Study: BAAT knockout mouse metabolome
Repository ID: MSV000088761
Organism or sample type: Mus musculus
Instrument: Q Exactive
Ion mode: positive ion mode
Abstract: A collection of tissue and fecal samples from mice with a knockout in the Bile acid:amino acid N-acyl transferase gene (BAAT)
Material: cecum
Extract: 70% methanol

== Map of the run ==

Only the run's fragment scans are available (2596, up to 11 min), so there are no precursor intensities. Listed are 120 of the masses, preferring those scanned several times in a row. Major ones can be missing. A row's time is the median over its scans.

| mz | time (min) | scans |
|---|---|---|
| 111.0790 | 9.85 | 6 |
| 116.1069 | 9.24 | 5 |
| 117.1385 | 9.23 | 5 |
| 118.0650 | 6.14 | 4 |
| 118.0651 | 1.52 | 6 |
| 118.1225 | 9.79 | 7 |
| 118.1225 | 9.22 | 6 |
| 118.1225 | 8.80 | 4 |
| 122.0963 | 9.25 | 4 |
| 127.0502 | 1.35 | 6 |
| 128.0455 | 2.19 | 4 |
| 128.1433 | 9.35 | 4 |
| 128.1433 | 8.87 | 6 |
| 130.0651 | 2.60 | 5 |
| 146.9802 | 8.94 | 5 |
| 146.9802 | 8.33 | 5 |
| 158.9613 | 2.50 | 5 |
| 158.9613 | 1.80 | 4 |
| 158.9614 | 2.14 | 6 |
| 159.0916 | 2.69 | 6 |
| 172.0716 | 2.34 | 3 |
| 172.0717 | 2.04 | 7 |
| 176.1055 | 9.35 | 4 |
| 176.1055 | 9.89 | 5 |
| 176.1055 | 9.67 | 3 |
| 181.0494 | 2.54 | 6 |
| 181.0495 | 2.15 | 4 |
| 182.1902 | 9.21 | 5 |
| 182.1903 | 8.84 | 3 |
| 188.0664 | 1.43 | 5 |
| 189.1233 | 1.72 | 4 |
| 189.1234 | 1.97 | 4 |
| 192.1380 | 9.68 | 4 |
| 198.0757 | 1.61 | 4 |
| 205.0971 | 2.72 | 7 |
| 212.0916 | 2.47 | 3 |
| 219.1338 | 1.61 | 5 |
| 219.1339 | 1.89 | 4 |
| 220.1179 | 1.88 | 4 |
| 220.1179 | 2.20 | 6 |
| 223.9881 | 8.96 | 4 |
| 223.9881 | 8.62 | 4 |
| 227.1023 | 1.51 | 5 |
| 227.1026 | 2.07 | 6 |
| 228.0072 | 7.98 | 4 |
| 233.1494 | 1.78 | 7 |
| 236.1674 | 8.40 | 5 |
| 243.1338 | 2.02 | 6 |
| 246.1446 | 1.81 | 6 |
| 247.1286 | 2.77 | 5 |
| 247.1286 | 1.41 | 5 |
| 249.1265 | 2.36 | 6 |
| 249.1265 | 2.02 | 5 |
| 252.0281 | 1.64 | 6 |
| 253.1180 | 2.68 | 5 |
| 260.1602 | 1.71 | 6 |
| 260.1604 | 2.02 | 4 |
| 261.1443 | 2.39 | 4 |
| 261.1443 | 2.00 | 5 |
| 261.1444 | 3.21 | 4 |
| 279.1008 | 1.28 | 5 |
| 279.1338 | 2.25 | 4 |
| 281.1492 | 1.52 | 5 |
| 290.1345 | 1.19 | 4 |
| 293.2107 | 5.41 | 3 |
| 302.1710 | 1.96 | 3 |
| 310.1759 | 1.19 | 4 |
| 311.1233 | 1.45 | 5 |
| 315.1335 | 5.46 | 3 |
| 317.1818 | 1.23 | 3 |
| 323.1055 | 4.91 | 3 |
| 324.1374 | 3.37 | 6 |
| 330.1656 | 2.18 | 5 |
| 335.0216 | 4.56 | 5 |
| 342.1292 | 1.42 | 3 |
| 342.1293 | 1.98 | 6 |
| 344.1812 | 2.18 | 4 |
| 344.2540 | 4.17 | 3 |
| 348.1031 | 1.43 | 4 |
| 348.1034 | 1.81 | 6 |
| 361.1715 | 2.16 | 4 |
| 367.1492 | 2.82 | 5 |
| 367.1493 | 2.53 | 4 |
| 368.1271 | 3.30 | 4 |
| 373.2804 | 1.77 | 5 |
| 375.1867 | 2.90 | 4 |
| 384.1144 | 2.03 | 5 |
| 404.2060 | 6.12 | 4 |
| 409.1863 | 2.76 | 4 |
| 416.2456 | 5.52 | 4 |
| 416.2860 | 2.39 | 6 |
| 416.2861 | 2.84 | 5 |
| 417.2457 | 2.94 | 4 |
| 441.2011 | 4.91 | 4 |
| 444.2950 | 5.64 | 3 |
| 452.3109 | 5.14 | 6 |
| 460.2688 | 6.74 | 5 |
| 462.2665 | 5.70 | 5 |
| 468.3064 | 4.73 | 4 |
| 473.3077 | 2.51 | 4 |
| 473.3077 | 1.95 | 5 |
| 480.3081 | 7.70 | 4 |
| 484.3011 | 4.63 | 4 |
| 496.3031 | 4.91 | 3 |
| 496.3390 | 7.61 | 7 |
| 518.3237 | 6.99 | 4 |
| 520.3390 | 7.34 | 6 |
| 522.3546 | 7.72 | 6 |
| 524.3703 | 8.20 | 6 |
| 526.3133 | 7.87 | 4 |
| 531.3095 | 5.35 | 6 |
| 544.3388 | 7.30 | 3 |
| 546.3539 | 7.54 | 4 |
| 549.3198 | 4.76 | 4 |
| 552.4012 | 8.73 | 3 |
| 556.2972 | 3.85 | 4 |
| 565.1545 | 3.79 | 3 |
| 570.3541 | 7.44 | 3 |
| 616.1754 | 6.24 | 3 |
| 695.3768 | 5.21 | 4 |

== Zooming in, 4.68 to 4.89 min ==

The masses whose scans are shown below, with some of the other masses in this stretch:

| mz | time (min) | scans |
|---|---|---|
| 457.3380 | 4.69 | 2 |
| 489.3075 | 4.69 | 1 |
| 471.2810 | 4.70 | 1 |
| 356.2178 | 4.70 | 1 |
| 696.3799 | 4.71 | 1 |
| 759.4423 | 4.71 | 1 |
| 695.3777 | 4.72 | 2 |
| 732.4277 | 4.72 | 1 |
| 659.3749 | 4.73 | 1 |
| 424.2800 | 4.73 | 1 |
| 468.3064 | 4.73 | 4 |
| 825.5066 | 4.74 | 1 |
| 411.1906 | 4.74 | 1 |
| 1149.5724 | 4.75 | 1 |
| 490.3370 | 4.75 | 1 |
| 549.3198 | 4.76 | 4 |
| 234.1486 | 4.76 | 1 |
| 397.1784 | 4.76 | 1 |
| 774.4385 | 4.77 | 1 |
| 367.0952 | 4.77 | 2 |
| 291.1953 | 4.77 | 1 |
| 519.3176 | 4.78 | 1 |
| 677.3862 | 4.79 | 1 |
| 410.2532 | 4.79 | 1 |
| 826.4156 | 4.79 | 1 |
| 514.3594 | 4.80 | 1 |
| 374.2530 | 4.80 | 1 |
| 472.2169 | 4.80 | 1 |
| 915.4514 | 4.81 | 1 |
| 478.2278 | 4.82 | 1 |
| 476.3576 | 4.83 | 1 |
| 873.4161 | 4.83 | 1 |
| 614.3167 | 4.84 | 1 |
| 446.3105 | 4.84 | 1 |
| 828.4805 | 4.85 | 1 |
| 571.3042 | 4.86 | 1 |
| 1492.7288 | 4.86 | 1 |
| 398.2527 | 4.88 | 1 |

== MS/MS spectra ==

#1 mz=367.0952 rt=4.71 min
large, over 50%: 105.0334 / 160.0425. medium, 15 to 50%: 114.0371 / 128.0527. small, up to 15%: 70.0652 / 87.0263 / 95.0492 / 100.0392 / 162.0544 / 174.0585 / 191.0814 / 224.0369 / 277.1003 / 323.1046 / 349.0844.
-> Ion C16H19N2O6S+, likely [M+H]+ of C16H18N2O6S; structure open. (p = 0.99).
Chance of each structure for C16H18N2O6S [M+H]+: CC1(C)SC(C(NC(=O)C(=O)c2ccccc2)C(=O)O)NC1C(=O)O (in silico) (15%); CC1(C)SC(C(=O)C(NC(=O)c2ccccc2)C(=O)O)NC1C(=O)O (in silico) (5%); something else (80%)
Peak assignments: 70.0652 C4H8N+; 87.0263 C4H7S+; 95.0492 C6H7O+; 100.0392 C4H6NO2+; 105.0334 C7H5O+; 114.0371 C5H8NS+; 128.0527 C6H10NS+; 160.0425 C6H10NO2S+; 162.0544 C9H8NO2+; 174.0585 C7H12NO2S+; 224.0369 C10H10NO3S+; 277.1003 C14H17N2O2S+ (loss of C2H2O4); 323.1046 C15H19N2O4S+ (loss of CO2); 349.0844 C16H17N2O5S+ (loss of H2O)

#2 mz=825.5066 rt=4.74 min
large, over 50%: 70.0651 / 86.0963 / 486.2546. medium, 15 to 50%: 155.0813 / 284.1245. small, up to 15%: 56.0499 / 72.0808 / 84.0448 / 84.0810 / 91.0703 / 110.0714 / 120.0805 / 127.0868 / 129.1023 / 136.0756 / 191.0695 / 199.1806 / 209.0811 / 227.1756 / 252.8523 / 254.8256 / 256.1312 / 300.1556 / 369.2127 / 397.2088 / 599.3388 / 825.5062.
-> Ion formula probably C39H69N8O11+. A better scan would help confirm this. (p = 0.75).
Peak assignments: 70.0651 C4H8N+; 72.0808 C4H10N+; 84.0448 C4H6NO+; 84.0810 C5H10N+; 86.0963 C5H12N+; 120.0805 C8H10N+; 127.0868 C6H11N2O+; 155.0813 C7H11N2O2+; 191.0695 C11H11O3+; 199.1806 C11H23N2O+; 227.1756 C12H23N2O2+; 256.1312 C12H14N7+; 486.2546 C21H36N5O8+; 599.3388 C27H47N6O9+; 825.5062 C39H69N8O11+ precursor

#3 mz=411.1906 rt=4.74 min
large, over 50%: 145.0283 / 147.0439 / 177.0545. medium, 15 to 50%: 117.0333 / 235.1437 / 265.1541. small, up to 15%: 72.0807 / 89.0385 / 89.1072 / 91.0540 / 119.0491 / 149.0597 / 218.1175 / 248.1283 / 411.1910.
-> Likely COc1cc(C=CC(=O)NCCCCNC(=O)C=Cc2ccc(O)cc2)ccc1O (C23H26N2O5, [M+H]+). (p = 0.73).
Chance of each structure for C23H26N2O5 [M+H]+: COc1cc(C=CC(=O)NCCCCNC(=O)C=Cc2ccc(O)cc2)ccc1O (73%); Coumaroyl feruloylputrescine, COc1cc(C=CC(=O)N(CCCCN)C(=O)C=Cc2ccc(O)cc2)ccc1O (4%); something else (23%)
Peak assignments: 72.0807 C4H10N+; 89.0385 C7H5+; 117.0333 C8H5O+; 119.0491 C8H7O+ from *C=Cc1ccc(O)cc1; 145.0283 C9H5O2+; 147.0439 C9H7O2+ coumaroyl acylium; 149.0597 C9H9O2+; 177.0545 C10H9O3+ feruloyl acylium; 218.1175 C13H16NO2+ from *CCCCNC(=O)C=Cc1ccc(O)cc1; 235.1437 C13H19N2O2+ from *NCCCCNC(=O)C=Cc1ccc(O)cc1; 265.1541 C14H21N2O3+; 411.1910 C23H27N2O5+ precursor

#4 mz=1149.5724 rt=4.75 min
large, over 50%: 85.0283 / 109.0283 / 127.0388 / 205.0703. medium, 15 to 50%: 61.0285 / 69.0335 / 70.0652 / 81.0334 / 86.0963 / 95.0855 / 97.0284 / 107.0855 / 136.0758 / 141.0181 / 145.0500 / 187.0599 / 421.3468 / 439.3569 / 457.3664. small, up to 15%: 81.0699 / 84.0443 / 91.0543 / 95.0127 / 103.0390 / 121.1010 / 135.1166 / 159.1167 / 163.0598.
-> By mass alone: 163.0598 C6H11O5+, 159.1167 C12H15+, 141.0181 C6H5O4+, 136.0758 C8H10NO+, 135.1166 C10H15+, 127.0388 C6H7O3+, 121.1010 C9H13+, 109.0283 C6H5O2+, 107.0855 C8H11+, 103.0390 C4H7O3+, 97.0284 C5H5O2+, 95.0855 C7H11+, 95.0127 C5H3O2+, 91.0543 C7H7+, 86.0963 C5H12N+, 85.0283 C4H5O2+, 84.0443 C4H6NO+, 81.0699 C6H9+, 81.0334 C5H5O+, 70.0652 C4H8N+, 69.0335 C4H5O+, 61.0285 C2H5O2+. Possible markers: 136.0758 (tyrosine immonium), 86.0963 (leucine or isoleucine immonium), 70.0652 (proline immonium). No confident formula. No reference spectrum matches.

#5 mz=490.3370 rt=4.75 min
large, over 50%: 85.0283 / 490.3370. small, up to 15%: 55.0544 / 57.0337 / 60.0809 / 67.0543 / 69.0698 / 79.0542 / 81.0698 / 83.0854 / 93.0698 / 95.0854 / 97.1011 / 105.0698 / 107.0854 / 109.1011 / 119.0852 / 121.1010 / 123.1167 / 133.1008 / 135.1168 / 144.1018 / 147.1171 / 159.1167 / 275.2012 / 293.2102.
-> Tentatively the lipid CAR 18:1;O4 (C25H47NO8, [M+H]+). (p = 0.88).
Peak assignments: 55.0544 C4H7+; 57.0337 C3H5O+; 60.0809 C3H10N+; 67.0543 C5H7+; 69.0698 C5H9+; 79.0542 C6H7+; 81.0698 C6H9+; 85.0283 C4H5O2+; 93.0698 C7H9+; 95.0854 C7H11+; 105.0698 C8H9+; 107.0854 C8H11+; 109.1011 C8H13+; 119.0852 C9H11+; 121.1010 C9H13+; 133.1008 C10H13+; 144.1018 C7H14NO2+; 490.3370 C25H48NO8+ precursor

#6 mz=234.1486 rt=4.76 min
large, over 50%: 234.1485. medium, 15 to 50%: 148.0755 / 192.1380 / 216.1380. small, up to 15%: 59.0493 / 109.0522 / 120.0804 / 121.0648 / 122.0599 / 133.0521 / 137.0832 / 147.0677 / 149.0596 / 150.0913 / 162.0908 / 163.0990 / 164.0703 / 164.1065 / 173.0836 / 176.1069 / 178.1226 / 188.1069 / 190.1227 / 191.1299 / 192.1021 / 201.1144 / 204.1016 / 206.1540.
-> The ion is C14H20NO2+. (p = 0.97).
Peak assignments: 59.0493 C3H7O+; 120.0804 C8H10N+; 121.0648 C8H9O+; 122.0599 C7H8NO+; 133.0521 C8H7NO+•; 137.0832 C8H11NO+•; 147.0677 C9H9NO+•; 148.0755 C9H10NO+ (loss of C5H10O); 149.0596 C9H9O2+ (loss of C5H11N); 150.0913 C9H12NO+ (loss of C5H8O); 162.0908 C10H12NO+ (loss of C4H8O); 163.0990 C10H13NO+•; 164.0703 C9H10NO2+ (loss of C5H10); 164.1065 C10H14NO+ (loss of C4H6O); 176.1069 C11H14NO+ (loss of C3H6O); 178.1226 C11H16NO+ (loss of C3H4O); 188.1069 C12H14NO+ (loss of C2H6O); 190.1227 C12H16NO+ (loss of C2H4O); 192.1021 C11H14NO2+ (loss of C3H6); 192.1380 C12H18NO+ (loss of C2H2O); 201.1144 C13H15NO+•; 204.1016 C12H14NO2+ (loss of C2H6); 206.1540 C13H20NO+ (loss of CO); 216.1380 C14H18NO+ (loss of H2O); 234.1485 C14H20NO2+ precursor

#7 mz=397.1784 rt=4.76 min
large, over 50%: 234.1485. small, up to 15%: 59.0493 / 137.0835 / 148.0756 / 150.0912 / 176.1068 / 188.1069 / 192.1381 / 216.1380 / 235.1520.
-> Ion formula probably C19H29N2O5S+. (p = 0.56).
Peak assignments: 59.0493 C3H7O+; 148.0756 C9H10NO+; 176.1068 C11H14NO+; 188.1069 C12H14NO+; 192.1381 C12H18NO+; 216.1380 C14H18NO+; 234.1485 C14H20NO2+

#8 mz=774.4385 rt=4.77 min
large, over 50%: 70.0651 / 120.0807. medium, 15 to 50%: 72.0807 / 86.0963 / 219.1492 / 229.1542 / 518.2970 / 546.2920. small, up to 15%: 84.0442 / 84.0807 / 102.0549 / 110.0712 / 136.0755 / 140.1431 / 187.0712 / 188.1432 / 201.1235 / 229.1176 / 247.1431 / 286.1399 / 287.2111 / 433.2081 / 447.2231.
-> Ion C38H60N7O10+, likely [M+H]+ of C38H59N7O10; structure open. (p = 0.87).
Peak assignments: 70.0651 C4H8N+; 72.0807 C4H10N+; 84.0442 C4H6NO+; 84.0807 C5H10N+; 86.0963 C5H12N+; 110.0712 C5H8N3+; 120.0807 C8H10N+; 187.0712 C7H11N2O4+; 188.1432 C13H18N+; 201.1235 C9H17N2O3+; 219.1492 C13H19N2O+; 229.1542 C11H21N2O3+; 247.1431 C14H19N2O2+; 287.2111 C18H27N2O+; 433.2081 C21H29N4O6+; 546.2920 C27H40N5O7+

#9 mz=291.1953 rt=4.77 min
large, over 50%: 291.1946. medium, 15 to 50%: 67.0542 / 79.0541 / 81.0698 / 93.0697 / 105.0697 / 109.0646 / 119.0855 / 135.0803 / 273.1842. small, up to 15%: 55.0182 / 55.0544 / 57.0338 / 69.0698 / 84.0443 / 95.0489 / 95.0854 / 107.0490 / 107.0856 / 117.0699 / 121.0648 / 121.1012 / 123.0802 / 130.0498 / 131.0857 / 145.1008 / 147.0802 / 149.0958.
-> Precursor loses H2O to 273.1842. By mass alone: 149.0958 C10H13O+, 145.1008 C11H13+, 135.0803 C9H11O+, 131.0857 C10H11+, 123.0802 C8H11O+, 121.1012 C9H13+, 121.0648 C8H9O+, 119.0855 C9H11+, 117.0699 C9H9+, 109.0646 C7H9O+, 107.0856 C8H11+, 107.0490 C7H7O+, 105.0697 C8H9+, 95.0854 C7H11+, 95.0489 C6H7O+, 93.0697 C7H9+, 84.0443 C4H6NO+, 81.0698 C6H9+, 79.0541 C6H7+, 69.0698 C5H9+, 67.0542 C5H7+, 57.0338 C3H5O+, 55.0544 C4H7+, 55.0182 C3H3O+. Possible markers: 84.0443 (glutamate or glutamine fragment). No confident formula. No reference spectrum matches.

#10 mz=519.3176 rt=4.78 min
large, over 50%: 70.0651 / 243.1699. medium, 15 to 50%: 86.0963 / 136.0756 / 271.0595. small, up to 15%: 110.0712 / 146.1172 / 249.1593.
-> The ion is C27H43N4O6+. (p = 0.97). Class: Polypeptides.
Peak assignments: 70.0651 C4H8N+; 86.0963 C5H12N+; 110.0712 C5H8N3+; 136.0756 C8H10NO+; 146.1172 C7H16NO2+; 243.1699 C12H23N2O3+; 249.1593 C14H21N2O2+; 271.0595 C15H11O5+

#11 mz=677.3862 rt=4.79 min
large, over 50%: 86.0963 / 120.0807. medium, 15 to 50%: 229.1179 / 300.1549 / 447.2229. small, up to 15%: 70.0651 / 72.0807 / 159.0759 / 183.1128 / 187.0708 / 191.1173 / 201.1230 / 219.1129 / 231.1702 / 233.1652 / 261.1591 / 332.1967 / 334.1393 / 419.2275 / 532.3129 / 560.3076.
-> Ion C33H53N6O9+, likely [M+H]+ of C33H52N6O9; structure open. (p = 0.93).
Peak assignments: 86.0963 C5H12N+; 120.0807 C8H10N+; 159.0759 C6H11N2O3+; 183.1128 C9H15N2O2+; 191.1173 C11H15N2O+; 201.1230 C9H17N2O3+; 219.1129 C12H15N2O2+; 229.1179 C10H17N2O4+; 231.1702 C11H23N2O3+; 233.1652 C14H21N2O+; 261.1591 C15H21N2O2+; 300.1549 C13H22N3O5+; 334.1393 C16H20N3O5+; 447.2229 C22H31N4O6+; 532.3129 C27H42N5O6+; 560.3076 C28H42N5O7+

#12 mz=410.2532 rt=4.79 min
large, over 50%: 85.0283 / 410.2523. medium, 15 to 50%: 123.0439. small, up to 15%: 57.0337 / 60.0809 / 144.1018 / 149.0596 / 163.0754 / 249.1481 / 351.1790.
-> Level 3: CAR 15:4;O2 | C22H35NO6 | [M+H]+. Only the carbons, unsaturation and extra oxygens of the chain are known.
Peak assignments: 60.0809 C3H10N+; 85.0283 C4H5O2+; 123.0439 C7H7O2+; 149.0596 C9H9O2+; 163.0754 C10H11O2+; 249.1481 C15H21O3+; 351.1790 C19H27O6+ (loss of C3H9N); 410.2523 C22H36NO6+ precursor

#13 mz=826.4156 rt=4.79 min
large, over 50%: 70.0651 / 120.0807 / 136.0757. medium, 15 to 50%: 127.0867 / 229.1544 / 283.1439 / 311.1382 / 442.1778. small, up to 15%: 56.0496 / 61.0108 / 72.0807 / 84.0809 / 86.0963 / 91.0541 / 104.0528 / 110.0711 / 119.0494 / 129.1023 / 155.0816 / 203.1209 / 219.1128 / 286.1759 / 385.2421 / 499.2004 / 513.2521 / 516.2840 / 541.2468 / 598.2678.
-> By mass alone: 155.0816 C7H11N2O2+, 136.0757 C8H10NO+, 127.0867 C6H11N2O+, 120.0807 C8H10N+, 110.0711 C5H8N3+, 91.0541 C7H7+, 86.0963 C5H12N+, 84.0809 C5H10N+, 72.0807 C4H10N+, 70.0651 C4H8N+, 56.0496 C3H6N+. Possible markers: 136.0757 (tyrosine immonium), 120.0807 (phenylalanine immonium), 70.0651 (proline immonium). No confident formula. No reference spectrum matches.

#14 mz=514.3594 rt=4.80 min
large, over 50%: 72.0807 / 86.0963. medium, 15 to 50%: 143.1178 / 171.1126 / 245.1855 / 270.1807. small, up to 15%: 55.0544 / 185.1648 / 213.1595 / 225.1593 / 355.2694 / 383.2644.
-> Ion C25H48N5O6+, likely [M+H]+ of C25H47N5O6; structure open. (p = 1.00).
Peak assignments: 55.0544 C4H7+; 72.0807 C4H10N+; 86.0963 C5H12N+; 143.1178 C7H15N2O+; 171.1126 C8H15N2O2+; 185.1648 C10H21N2O+; 213.1595 C11H21N2O2+; 225.1593 C12H21N2O2+; 245.1855 C12H25N2O3+; 270.1807 C13H24N3O3+; 355.2694 C18H35N4O3+; 383.2644 C19H35N4O4+

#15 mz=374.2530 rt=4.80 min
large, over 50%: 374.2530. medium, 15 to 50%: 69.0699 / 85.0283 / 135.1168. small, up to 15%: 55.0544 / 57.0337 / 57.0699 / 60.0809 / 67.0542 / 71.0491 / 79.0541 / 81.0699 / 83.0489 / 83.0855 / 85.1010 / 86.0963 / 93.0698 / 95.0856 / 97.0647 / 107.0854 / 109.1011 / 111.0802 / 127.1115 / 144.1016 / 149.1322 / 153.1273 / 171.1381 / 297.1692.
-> Fragments are those of a acylcarnitine. Mass fits CAR 12:1;O2, C19H35NO6, as [M+H]+. The places of the oxygens and of any double bond are not determined.
Peak assignments: 55.0544 C4H7+; 57.0337 C3H5O+; 57.0699 C4H9+; 60.0809 C3H10N+; 67.0542 C5H7+; 69.0699 C5H9+; 71.0491 C4H7O+; 79.0541 C6H7+; 81.0699 C6H9+; 83.0489 C5H7O+; 83.0855 C6H11+; 85.0283 C4H5O2+; 85.1010 C6H13+; 86.0963 C5H12N+; 93.0698 C7H9+; 95.0856 C7H11+; 97.0647 C6H9O+; 107.0854 C8H11+; 109.1011 C8H13+; 111.0802 C7H11O+; 127.1115 C8H15O+; 135.1168 C10H15+; 144.1016 C7H14NO2+; 149.1322 C11H17+; 153.1273 C10H17O+; 171.1381 C10H19O2+; 297.1692 C16H25O5+; 374.2530 C19H36NO6+ precursor

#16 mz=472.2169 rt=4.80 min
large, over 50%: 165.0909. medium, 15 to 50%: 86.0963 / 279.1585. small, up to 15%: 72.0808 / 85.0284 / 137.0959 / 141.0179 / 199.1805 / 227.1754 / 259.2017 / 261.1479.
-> The ion is C22H34NO10+. (p = 1.00). Class: Organooxygen compounds.
Peak assignments: 141.0179 C6H5O4+; 165.0909 C10H13O2+; 261.1479 C16H21O3+; 279.1585 C16H23O4+

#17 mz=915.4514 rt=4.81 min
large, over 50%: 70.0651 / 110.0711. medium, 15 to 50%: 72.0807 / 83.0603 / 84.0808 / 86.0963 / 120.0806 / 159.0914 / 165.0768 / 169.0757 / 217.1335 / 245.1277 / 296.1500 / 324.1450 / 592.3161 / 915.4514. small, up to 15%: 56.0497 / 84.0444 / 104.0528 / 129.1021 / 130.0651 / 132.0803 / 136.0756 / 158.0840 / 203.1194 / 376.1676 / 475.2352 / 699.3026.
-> By mass alone: 159.0914 C10H11N2+, 136.0756 C8H10NO+, 132.0803 C9H10N+, 130.0651 C9H8N+, 129.1021 C6H13N2O+, 120.0806 C8H10N+, 110.0711 C5H8N3+, 86.0963 C5H12N+, 84.0808 C5H10N+, 84.0444 C4H6NO+, 83.0603 C4H7N2+, 72.0807 C4H10N+, 70.0651 C4H8N+, 56.0497 C3H6N+. Possible markers: 159.0914 (tryptophan immonium), 120.0806 (phenylalanine immonium), 110.0711 (histidine immonium). No confident formula. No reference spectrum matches.

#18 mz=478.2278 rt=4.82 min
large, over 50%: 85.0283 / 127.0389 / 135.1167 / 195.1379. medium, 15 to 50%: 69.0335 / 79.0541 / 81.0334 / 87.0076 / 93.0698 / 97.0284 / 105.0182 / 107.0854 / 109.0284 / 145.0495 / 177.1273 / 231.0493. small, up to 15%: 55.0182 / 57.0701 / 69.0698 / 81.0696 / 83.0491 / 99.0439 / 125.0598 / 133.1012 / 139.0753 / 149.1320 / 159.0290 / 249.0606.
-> Ion C21H36NO11+, likely [M+NH4]+ of C21H32O11; structure open. (p = 0.99).
Chance of each structure for C21H32O11 [M+NH4]+: CCC=CCC1C(CC(=O)O)CCC1OC1OC(COC(=O)CC(=O)O)C(O)C(O)C1O (in silico) (12%); something else (88%)
Peak assignments: 55.0182 C3H3O+; 57.0701 C4H9+; 69.0335 C4H5O+; 69.0698 C5H9+; 79.0541 C6H7+; 81.0334 C5H5O+; 81.0696 C6H9+; 83.0491 C5H7O+; 85.0283 C4H5O2+; 87.0076 C3H3O3+; 93.0698 C7H9+; 97.0284 C5H5O2+; 99.0439 C5H7O2+; 105.0182 C3H5O4+; 107.0854 C8H11+; 109.0284 C6H5O2+; 125.0598 C7H9O2+; 127.0389 C6H7O3+; 133.1012 C10H13+; 135.1167 C10H15+; 139.0753 C8H11O2+; 145.0495 C6H9O4+; 149.1320 C11H17+; 159.0290 C6H7O5+; 177.1273 C12H17O+; 195.1379 C12H19O2+; 231.0493 C9H11O7+; 249.0606 C9H13O8+

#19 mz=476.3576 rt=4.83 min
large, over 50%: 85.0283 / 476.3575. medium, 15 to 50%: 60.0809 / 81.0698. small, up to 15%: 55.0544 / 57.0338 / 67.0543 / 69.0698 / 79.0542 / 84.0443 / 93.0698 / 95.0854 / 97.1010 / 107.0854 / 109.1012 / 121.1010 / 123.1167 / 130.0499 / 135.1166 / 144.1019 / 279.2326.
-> Tentatively the lipid CAR 18:0;O3 (C25H49NO7, [M+H]+). (p = 0.82).
Peak assignments: 55.0544 C4H7+; 57.0338 C3H5O+; 60.0809 C3H10N+; 67.0543 C5H7+; 69.0698 C5H9+; 79.0542 C6H7+; 81.0698 C6H9+; 85.0283 C4H5O2+; 93.0698 C7H9+; 95.0854 C7H11+; 107.0854 C8H11+; 109.1012 C8H13+; 121.1010 C9H13+; 123.1167 C9H15+; 130.0499 C5H8NO3+; 144.1019 C7H14NO2+; 476.3575 C25H50NO7+ precursor

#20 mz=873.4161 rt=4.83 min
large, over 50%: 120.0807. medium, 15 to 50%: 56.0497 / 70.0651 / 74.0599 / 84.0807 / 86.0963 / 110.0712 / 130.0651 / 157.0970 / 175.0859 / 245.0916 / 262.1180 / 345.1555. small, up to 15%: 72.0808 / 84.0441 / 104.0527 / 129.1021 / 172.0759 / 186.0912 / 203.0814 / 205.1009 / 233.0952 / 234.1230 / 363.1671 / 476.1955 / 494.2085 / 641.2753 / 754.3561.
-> By mass alone: 157.0970 C7H13N2O2+, 130.0651 C9H8N+, 129.1021 C6H13N2O+, 120.0807 C8H10N+, 110.0712 C5H8N3+, 86.0963 C5H12N+, 84.0807 C5H10N+, 84.0441 C4H6NO+, 74.0599 C3H8NO+, 72.0808 C4H10N+, 70.0651 C4H8N+, 56.0497 C3H6N+. Possible markers: 130.0651 (indole methylene), 120.0807 (phenylalanine immonium), 110.0712 (histidine immonium). No confident formula. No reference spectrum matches.

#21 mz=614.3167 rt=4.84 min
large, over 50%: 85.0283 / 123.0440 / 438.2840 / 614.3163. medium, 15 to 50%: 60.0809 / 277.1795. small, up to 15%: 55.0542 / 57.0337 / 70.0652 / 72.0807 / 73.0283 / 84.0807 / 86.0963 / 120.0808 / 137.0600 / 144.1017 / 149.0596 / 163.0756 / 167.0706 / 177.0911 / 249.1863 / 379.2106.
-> Ion C30H48NO12+, likely [M+H]+ of C30H47NO12; structure open. (p = 0.86). Class: Fatty Acyls.
Chance of each structure for C30H47NO12 [M+H]+: C[N+](C)(C)CC(CC(=O)[O-])OC(=O)CCCCCCCCCCc1cc(O)cc(OC2OC(C(=O)O)C(O)C(O)C2O)c1 (in silico) (17%); something else (83%)
Peak assignments: 57.0337 C3H5O+; 60.0809 C3H10N+; 70.0652 C4H8N+; 85.0283 C4H5O2+; 86.0963 C5H12N+; 123.0440 C7H7O2+; 144.1017 C7H14NO2+; 163.0756 C10H11O2+; 277.1795 C17H25O3+; 379.2106 C21H31O6+; 438.2840 C24H40NO6+; 614.3163 C30H48NO12+ precursor

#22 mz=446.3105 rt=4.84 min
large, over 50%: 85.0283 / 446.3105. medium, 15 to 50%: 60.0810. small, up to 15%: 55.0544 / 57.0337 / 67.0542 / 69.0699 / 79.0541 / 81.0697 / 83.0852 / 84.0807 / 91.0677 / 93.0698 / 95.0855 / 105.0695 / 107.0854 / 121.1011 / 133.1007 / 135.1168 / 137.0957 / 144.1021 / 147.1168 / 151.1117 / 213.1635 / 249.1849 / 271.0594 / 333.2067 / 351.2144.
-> Tentatively the lipid CAR 16:1;O3 (C23H43NO7, [M+H]+). (p = 0.86).
Peak assignments: 55.0544 C4H7+; 57.0337 C3H5O+; 60.0810 C3H10N+; 67.0542 C5H7+; 69.0699 C5H9+; 79.0541 C6H7+; 81.0697 C6H9+; 83.0852 C6H11+; 85.0283 C4H5O2+; 93.0698 C7H9+; 95.0855 C7H11+; 105.0695 C8H9+; 107.0854 C8H11+; 121.1011 C9H13+; 133.1007 C10H13+; 135.1168 C10H15+; 137.0957 C9H13O+; 144.1021 C7H14NO2+; 147.1168 C11H15+; 446.3105 C23H44NO7+ precursor

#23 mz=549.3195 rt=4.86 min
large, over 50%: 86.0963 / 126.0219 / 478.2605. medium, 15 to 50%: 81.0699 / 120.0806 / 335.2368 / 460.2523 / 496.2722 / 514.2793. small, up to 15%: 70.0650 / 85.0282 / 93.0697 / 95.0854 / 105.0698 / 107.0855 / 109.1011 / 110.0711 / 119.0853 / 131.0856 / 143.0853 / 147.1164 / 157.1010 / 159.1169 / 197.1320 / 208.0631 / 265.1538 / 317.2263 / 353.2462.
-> Ion C26H49N2O8S+, likely [M+NH4]+ of C26H45NO8S; structure open. (p = 0.81).
Chance of each structure for C26H45NO8S [M+NH4]+: CC(CCC(=O)NCCS(=O)(=O)O)C1CCC2(O)C3C(O)CC4CC(O)CC(O)C4(C)C3CCC12C (7%); CC(CCC(=O)NCCS(=O)(=O)O)C1CCC2C3C(O)CC4C(O)C(O)CCC4(C)C3CC(O)C12C (4%); something else (89%)
Peak assignments: 70.0650 C4H8N+; 81.0699 C6H9+; 85.0282 C4H5O2+; 86.0963 C5H12N+; 93.0697 C7H9+; 95.0854 C7H11+; 105.0698 C8H9+; 107.0855 C8H11+; 109.1011 C8H13+; 119.0853 C9H11+; 120.0806 C8H10N+; 126.0219 C2H8NO3S+; 131.0856 C10H11+; 143.0853 C11H11+; 147.1164 C11H15+; 157.1010 C12H13+; 159.1169 C12H15+; 197.1320 C15H17+; 208.0631 C7H14NO4S+; 265.1538 C14H21N2O3+; 317.2263 C16H33N2O2S+; 460.2523 C26H38NO4S+; 478.2605 C26H40NO5S+; 496.2722 C26H42NO6S+ (loss of 2 H2O + NH3)

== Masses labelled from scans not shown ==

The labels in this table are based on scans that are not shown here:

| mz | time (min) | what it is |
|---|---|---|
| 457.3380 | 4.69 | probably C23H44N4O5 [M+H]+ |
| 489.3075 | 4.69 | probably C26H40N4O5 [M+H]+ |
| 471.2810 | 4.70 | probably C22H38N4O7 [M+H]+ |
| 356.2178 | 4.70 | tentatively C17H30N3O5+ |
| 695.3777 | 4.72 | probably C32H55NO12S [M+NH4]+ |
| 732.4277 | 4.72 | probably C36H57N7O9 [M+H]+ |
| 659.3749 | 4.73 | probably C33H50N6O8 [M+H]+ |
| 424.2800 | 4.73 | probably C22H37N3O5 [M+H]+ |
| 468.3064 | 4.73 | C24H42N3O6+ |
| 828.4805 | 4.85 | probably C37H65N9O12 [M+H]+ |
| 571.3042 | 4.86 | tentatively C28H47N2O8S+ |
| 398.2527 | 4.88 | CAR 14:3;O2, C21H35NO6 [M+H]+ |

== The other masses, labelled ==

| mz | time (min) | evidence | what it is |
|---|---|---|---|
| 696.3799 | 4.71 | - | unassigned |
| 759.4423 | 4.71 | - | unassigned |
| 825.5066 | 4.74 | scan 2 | tentatively C39H69N8O11+ |
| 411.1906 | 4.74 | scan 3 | likely COc1cc(C=CC(=O)NCCCCNC(=O)C=Cc2ccc(O)cc2)ccc1O, C23H26N2O5 [M+H]+ |
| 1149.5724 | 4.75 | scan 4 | unassigned |
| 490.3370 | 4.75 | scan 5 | tentatively CAR 18:1;O4, C25H47NO8 [M+H]+ |
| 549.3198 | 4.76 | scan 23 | probably C26H45NO8S [M+NH4]+ |
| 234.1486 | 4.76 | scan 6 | C14H20NO2+ |
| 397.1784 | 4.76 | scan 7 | tentatively C19H29N2O5S+ |
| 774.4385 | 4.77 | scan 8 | probably C38H59N7O10 [M+H]+ |
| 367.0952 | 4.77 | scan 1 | probably C16H18N2O6S [M+H]+ |
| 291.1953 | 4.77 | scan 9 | unassigned |
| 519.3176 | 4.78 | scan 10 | C27H43N4O6+ |
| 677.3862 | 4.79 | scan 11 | probably C33H52N6O9 [M+H]+ |
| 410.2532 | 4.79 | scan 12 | CAR 15:4;O2, C22H35NO6 [M+H]+ |
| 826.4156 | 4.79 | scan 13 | unassigned |
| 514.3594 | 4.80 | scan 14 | probably C25H47N5O6 [M+H]+ |
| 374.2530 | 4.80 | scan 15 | CAR 12:1;O2, C19H35NO6 [M+H]+ |
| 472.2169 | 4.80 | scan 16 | C22H34NO10+ |
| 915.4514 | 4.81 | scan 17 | unassigned |
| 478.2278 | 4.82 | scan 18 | probably C21H32O11 [M+NH4]+ |
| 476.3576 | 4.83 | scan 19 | tentatively CAR 18:0;O3, C25H49NO7 [M+H]+ |
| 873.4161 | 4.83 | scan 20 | unassigned |
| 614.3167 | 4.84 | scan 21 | probably C30H47NO12 [M+H]+ |
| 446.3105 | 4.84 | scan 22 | tentatively CAR 16:1;O3, C23H43NO7 [M+H]+ |
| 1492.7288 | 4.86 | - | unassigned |